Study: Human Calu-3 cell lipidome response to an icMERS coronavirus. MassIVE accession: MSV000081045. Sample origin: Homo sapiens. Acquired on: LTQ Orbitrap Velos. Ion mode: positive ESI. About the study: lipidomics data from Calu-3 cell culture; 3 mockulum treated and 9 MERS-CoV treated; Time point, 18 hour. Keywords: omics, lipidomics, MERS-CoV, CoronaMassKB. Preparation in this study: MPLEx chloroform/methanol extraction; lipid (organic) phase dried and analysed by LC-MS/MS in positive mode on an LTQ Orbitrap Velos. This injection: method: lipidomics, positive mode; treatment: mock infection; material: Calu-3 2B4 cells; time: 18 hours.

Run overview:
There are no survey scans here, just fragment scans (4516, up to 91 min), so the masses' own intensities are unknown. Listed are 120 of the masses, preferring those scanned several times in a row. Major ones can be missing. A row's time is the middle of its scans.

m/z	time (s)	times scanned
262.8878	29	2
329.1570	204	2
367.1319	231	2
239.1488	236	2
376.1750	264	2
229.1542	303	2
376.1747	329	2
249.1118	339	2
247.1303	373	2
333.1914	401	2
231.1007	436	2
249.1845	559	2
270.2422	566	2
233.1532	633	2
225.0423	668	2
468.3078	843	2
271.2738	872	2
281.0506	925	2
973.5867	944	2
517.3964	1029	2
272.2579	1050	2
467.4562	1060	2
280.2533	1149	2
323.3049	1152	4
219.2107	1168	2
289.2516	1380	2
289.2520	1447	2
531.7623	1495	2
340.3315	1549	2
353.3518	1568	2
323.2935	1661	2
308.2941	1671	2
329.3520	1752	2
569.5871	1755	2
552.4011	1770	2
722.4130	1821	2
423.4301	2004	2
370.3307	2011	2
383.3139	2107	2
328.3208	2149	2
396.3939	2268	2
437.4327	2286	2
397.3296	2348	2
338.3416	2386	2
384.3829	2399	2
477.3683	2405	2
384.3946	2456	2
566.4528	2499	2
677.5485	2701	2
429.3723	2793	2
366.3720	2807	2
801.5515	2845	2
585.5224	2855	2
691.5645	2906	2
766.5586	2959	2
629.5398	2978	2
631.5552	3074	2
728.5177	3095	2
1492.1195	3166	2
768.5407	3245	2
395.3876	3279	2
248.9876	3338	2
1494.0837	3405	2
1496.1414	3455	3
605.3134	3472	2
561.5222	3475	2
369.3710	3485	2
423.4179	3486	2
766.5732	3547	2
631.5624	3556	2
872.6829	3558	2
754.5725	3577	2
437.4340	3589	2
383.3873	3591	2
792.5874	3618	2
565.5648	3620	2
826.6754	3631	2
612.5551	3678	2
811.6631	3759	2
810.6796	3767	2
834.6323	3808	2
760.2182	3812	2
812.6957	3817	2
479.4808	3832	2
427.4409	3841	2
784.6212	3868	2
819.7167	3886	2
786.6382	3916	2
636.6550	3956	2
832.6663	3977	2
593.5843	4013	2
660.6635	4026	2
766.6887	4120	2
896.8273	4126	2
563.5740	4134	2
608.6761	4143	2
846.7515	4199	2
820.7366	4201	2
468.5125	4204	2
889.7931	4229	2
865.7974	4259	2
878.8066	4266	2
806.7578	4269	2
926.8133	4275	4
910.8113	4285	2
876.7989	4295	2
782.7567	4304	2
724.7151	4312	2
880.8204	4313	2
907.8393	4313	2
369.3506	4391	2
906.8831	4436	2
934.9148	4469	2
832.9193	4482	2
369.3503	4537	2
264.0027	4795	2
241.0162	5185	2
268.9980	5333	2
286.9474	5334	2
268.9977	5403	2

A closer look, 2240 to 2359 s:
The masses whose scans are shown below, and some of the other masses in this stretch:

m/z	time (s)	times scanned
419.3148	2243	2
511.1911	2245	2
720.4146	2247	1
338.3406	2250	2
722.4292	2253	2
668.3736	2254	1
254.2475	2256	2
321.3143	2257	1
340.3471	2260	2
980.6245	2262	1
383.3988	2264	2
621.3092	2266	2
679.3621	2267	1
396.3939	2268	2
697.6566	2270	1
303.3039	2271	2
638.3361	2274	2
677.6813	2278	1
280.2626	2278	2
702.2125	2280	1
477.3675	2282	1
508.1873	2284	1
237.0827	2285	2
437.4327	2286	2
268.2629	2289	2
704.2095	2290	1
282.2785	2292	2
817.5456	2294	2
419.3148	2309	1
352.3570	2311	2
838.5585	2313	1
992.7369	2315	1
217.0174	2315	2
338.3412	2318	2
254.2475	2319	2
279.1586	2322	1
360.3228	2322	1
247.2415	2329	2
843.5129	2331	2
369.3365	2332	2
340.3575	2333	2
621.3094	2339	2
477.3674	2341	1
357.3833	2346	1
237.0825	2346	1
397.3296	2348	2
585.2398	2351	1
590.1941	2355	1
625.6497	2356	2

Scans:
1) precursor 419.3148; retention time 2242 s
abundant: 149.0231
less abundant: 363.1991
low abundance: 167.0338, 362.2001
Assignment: [M+H]+ of C26H42O4; a weak lead is Diisononyl phthalate, CC(C)CCCCCCOC(=O)c1ccccc1C(=O)OCCCCCCC(C)C or something close to it. Confidence 0.53. Class: Benzene and substituted derivatives.
Candidates for C26H42O4 [M+H]+, with the chance of each: Diisononyl phthalate, CC(C)CCCCCCOC(=O)c1ccccc1C(=O)OCCCCCCC(C)C (30%) | Octyl decyl phthalate, CCCCCCCCCCOC(=O)c1ccccc1C(=O)OCCCCCCCC (6%) | 2-(2,15-dimethylhexadecan-8-yloxycarbonyl)benzoic acid, CC(C)CCCCCCC(CCCCCC(C)C)OC(=O)c1ccccc1C(=O)O (3%) | 2-(16-methylheptadecoxycarbonyl)benzoic acid, CC(C)CCCCCCCCCCCCCCCOC(=O)c1ccccc1C(=O)O (3%) | something else (58%)

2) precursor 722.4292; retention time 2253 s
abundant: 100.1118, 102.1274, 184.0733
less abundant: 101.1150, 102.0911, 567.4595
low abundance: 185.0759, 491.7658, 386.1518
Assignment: Fragments with one fitting formula: 102.1274 C6H16N+, 102.0911 C5H12NO+, 100.1118 C6H14N+.

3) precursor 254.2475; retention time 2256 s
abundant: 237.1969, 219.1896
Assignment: Composition C16H32NO+; not identified further. A better scan would help confirm this. Some main peaks are unassigned, so the spectrum may be mixed.

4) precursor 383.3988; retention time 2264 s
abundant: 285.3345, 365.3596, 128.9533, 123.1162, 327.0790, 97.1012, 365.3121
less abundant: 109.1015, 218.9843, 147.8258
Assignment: Best ion formula, uncertain: C24H51N2O+. A better scan would help confirm this.

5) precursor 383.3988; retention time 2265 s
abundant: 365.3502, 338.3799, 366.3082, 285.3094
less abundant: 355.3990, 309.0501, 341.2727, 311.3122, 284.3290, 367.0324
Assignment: Best ion formula, uncertain: C24H51N2O+. A better scan would help confirm this.

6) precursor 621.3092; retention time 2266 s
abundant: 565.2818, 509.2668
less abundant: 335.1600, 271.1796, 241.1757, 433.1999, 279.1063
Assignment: Likely formula C33H50O7P2 ([M+H]+, ion C33H51O7P2+). Confidence 0.89. Class: Benzene and substituted derivatives. A better scan would help confirm this.
Candidates for C33H50O7P2 [M+H]+, with the chance of each: CC(C)(C)c1ccc(OP2OCC3(CO2)COP(=O)(Oc2ccc(C(C)(C)C)cc2C(C)(C)C)OC3)c(C(C)(C)C)c1 (29%) | CC(C)(C)c1ccc(OP2(=O)OCC3(CO2)COP(=O)(c2ccc(C(C)(C)C)cc2C(C)(C)C)OC3)c(C(C)(C)C)c1 (in silico) (3%) | something else (68%)

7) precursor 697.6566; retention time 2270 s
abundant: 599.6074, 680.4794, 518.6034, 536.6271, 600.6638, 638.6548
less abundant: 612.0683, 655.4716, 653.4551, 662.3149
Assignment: Best ion formula, uncertain: C44H86N2NaO2+. Another ion of the same compound would help confirm this.

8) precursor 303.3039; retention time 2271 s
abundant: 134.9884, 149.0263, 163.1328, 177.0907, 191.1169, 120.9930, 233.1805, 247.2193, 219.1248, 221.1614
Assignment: Composition C22H39+; not identified further. A better scan would help confirm this.

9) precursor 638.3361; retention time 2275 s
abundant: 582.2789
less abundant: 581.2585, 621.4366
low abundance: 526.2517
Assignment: Best ion formula, uncertain: C33H54NO7P2+. Another ion of the same compound would help confirm this.

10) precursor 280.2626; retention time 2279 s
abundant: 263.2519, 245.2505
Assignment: Composition C18H34NO+; not identified further. A better scan would help confirm this. Some main peaks are unassigned, so the spectrum may be mixed.

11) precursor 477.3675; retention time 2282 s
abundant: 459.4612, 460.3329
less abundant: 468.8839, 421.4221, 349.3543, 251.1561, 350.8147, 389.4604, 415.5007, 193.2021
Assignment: Best ion formula, uncertain: C28H49N2O4+. A better scan would help confirm this.

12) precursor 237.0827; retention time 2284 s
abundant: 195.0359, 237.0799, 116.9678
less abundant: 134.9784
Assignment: Likely inorganic or metal-containing ion. Confidence 0.93.

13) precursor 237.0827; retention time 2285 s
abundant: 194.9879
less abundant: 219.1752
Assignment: Likely inorganic or metal-containing ion. A better scan would help confirm this. Confidence 0.91.

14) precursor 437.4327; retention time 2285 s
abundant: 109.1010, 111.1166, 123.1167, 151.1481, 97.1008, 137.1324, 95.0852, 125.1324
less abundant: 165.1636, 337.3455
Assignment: Likely formula C29H56O2 ([M+H]+, ion C29H57O2+). Confidence 0.86.

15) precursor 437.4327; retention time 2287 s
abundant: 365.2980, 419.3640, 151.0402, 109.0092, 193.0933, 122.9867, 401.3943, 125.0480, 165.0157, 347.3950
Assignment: Composition C29H57O2+; not identified further. A better scan would help confirm this. Some main peaks are unassigned, so the spectrum may be mixed.

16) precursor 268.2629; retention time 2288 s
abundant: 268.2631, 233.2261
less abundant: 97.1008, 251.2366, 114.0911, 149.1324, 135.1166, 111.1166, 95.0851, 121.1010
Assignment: Mass differences fit NH3 to 251.2366, H2O + NH3 to 233.2261. Likely the lipid FA 17:1 amide (C17H33NO, [M+H]+). Confidence 0.81.

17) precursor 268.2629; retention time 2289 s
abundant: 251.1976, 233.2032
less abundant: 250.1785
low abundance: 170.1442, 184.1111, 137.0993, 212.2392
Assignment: Composition C17H34NO+; not identified further. A better scan would help confirm this. Some main peaks are unassigned, so the spectrum may be mixed.

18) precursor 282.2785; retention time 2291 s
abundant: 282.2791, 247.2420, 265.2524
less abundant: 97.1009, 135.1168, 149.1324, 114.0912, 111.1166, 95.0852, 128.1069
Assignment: Mass differences fit NH3 to 265.2524, H2O + NH3 to 247.2420. A weak lead: FA 18:1 amide, C18H35NO, [M+H]+. Confidence 0.61.

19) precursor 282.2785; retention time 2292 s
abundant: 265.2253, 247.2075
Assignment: Composition C18H36NO+; not identified further. A better scan would help confirm this. Some main peaks are unassigned, so the spectrum may be mixed.

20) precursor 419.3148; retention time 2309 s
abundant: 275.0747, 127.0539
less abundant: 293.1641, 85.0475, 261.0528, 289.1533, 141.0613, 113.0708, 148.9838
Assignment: Best ion formula, uncertain: C26H43O4+. A better scan would help confirm this. Some main peaks are unassigned, so the spectrum may be mixed.

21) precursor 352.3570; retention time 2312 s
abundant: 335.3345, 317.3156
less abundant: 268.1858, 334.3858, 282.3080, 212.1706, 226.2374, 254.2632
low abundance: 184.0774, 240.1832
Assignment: Composition C23H46NO+; not identified further. A better scan would help confirm this.

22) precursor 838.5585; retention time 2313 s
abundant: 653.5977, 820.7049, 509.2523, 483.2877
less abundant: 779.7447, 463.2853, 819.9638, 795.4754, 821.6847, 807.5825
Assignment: Best ion formula, uncertain: C46H81NO10P+. Another ion of the same compound would help confirm this.

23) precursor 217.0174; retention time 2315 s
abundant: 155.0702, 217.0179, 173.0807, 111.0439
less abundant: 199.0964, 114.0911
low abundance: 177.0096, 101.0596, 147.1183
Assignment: Fragments with one fitting formula: 111.0439 C6H7O2+.

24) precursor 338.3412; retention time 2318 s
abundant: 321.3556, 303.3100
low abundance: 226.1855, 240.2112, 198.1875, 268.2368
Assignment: Composition C22H44NO+; not identified further. A better scan would help confirm this. Some main peaks are unassigned, so the spectrum may be mixed.

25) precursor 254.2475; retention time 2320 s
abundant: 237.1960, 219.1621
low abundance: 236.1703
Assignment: Composition C16H32NO+; not identified further. A better scan would help confirm this. Some main peaks are unassigned, so the spectrum may be mixed.

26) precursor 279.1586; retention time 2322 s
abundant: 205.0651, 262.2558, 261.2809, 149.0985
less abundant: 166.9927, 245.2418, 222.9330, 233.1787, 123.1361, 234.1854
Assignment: Composition C16H23O4+; not identified further. A better scan would help confirm this. Some main peaks are unassigned, so the spectrum may be mixed.

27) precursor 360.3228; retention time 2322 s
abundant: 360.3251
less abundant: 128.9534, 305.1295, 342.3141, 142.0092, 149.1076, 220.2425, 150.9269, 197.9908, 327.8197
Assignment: Composition C22H43NNaO+; not identified further. Another ion of the same compound would help confirm this.

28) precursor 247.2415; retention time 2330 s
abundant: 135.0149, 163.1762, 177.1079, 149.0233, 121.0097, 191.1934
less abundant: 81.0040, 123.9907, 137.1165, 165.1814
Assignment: Composition C18H31+; not identified further. A better scan would help confirm this. Some main peaks are unassigned, so the spectrum may be mixed.

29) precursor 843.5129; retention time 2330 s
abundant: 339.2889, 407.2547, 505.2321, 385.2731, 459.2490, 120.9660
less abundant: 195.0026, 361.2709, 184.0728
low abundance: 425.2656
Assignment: Fragment formulas: 385.2731 C25H37O3+, 339.2889 C21H39O3+. Best ion formula, uncertain: C46H77NaO10P+.

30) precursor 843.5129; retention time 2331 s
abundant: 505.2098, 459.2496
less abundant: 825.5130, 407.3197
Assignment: Best ion formula, uncertain: C46H77NaO10P+. A better scan would help confirm this.

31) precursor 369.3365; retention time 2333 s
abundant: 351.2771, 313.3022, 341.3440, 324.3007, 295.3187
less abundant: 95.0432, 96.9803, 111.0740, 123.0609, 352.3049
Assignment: Unknown.

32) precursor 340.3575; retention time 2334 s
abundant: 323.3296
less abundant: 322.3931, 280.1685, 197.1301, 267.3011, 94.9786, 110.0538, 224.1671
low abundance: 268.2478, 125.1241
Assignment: Tentative formulas, best first: C22H46NO+, score 0.38.

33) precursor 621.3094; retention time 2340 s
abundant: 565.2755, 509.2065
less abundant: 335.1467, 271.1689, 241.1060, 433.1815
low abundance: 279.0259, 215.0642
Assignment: Composition C33H51O7P2+; not identified further. A better scan would help confirm this. Some main peaks are unassigned, so the spectrum may be mixed.

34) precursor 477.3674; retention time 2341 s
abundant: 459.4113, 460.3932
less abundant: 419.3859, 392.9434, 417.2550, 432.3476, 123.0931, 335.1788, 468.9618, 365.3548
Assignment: Mass differences fit CH3NO to 432.3476. Best ion formula, uncertain: C28H49N2O4+. A better scan would help confirm this.

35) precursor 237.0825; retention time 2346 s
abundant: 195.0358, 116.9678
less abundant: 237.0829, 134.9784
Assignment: Likely inorganic or metal-containing ion. Confidence 0.93.

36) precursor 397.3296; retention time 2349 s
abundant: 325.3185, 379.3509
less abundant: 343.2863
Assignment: Composition C24H45O4+; not identified further. A better scan would help confirm this. Some main peaks are unassigned, so the spectrum may be mixed.

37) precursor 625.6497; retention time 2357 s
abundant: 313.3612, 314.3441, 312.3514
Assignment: Best ion formula, uncertain: C40H83N2O2+. The selected precursor is its M+2 isotope peak.

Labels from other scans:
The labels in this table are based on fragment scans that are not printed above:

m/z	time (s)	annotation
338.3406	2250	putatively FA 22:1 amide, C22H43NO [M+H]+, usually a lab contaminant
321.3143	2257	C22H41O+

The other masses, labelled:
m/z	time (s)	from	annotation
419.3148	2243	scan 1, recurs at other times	tentatively Diisononyl phthalate or an isomer, C26H42O4 [M+H]+, usually a lab contaminant (perhaps background, or a peak's tail)
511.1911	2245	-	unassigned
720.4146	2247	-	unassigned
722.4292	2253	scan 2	unassigned
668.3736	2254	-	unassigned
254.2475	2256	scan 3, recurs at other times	probably C16H32NO+ (the spectrum may be mixed) (perhaps background, or a peak's tail)
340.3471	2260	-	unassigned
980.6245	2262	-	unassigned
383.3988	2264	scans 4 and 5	tentatively C24H51N2O+
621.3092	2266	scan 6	probably C33H50O7P2 [M+H]+
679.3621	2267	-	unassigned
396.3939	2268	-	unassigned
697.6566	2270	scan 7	tentatively C44H86N2NaO2+
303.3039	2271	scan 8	probably C22H39+
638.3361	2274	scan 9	tentatively C33H54NO7P2+
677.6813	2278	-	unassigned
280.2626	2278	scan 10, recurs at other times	probably C18H34NO+ (the spectrum may be mixed) (perhaps background, or a peak's tail)
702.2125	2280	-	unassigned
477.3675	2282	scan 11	tentatively C28H49N2O4+
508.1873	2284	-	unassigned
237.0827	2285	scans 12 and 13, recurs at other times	probably an inorganic or metal-containing ion (perhaps background, or a peak's tail)
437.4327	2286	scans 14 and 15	probably C29H56O2 [M+H]+
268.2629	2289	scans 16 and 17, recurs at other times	likely FA 17:1 amide, C17H33NO [M+H]+, usually a lab contaminant (perhaps background, or a peak's tail)
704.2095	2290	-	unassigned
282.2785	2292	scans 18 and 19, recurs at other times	tentatively FA 18:1 amide, C18H35NO [M+H]+, usually a lab contaminant (perhaps background, or a peak's tail)
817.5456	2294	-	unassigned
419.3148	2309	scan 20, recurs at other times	tentatively C26H43O4+ (the spectrum may be mixed) (perhaps background, or a peak's tail)
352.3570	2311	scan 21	probably C23H46NO+
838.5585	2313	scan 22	tentatively C46H81NO10P+
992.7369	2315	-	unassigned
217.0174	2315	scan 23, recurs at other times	unassigned (perhaps background, or a peak's tail)
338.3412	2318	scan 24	probably C22H44NO+ (the spectrum may be mixed)
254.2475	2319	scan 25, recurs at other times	probably C16H32NO+ (the spectrum may be mixed) (perhaps background, or a peak's tail)
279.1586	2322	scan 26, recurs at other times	probably C16H23O4+ (the spectrum may be mixed) (perhaps background, or a peak's tail)
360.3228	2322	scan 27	probably C22H43NNaO+
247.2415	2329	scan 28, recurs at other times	probably C18H31+ (the spectrum may be mixed) (perhaps background, or a peak's tail)
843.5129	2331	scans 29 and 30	tentatively C46H77NaO10P+
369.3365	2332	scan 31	unassigned
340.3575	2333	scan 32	unassigned
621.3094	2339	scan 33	probably C33H51O7P2+ (the spectrum may be mixed)
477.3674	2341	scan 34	tentatively C28H49N2O4+
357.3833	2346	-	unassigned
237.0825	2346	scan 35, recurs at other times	probably an inorganic or metal-containing ion (perhaps background, or a peak's tail)
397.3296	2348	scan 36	probably C24H45O4+ (the spectrum may be mixed)
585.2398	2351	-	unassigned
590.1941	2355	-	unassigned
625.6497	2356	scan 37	perhaps an isotope peak of C40H83N2O2+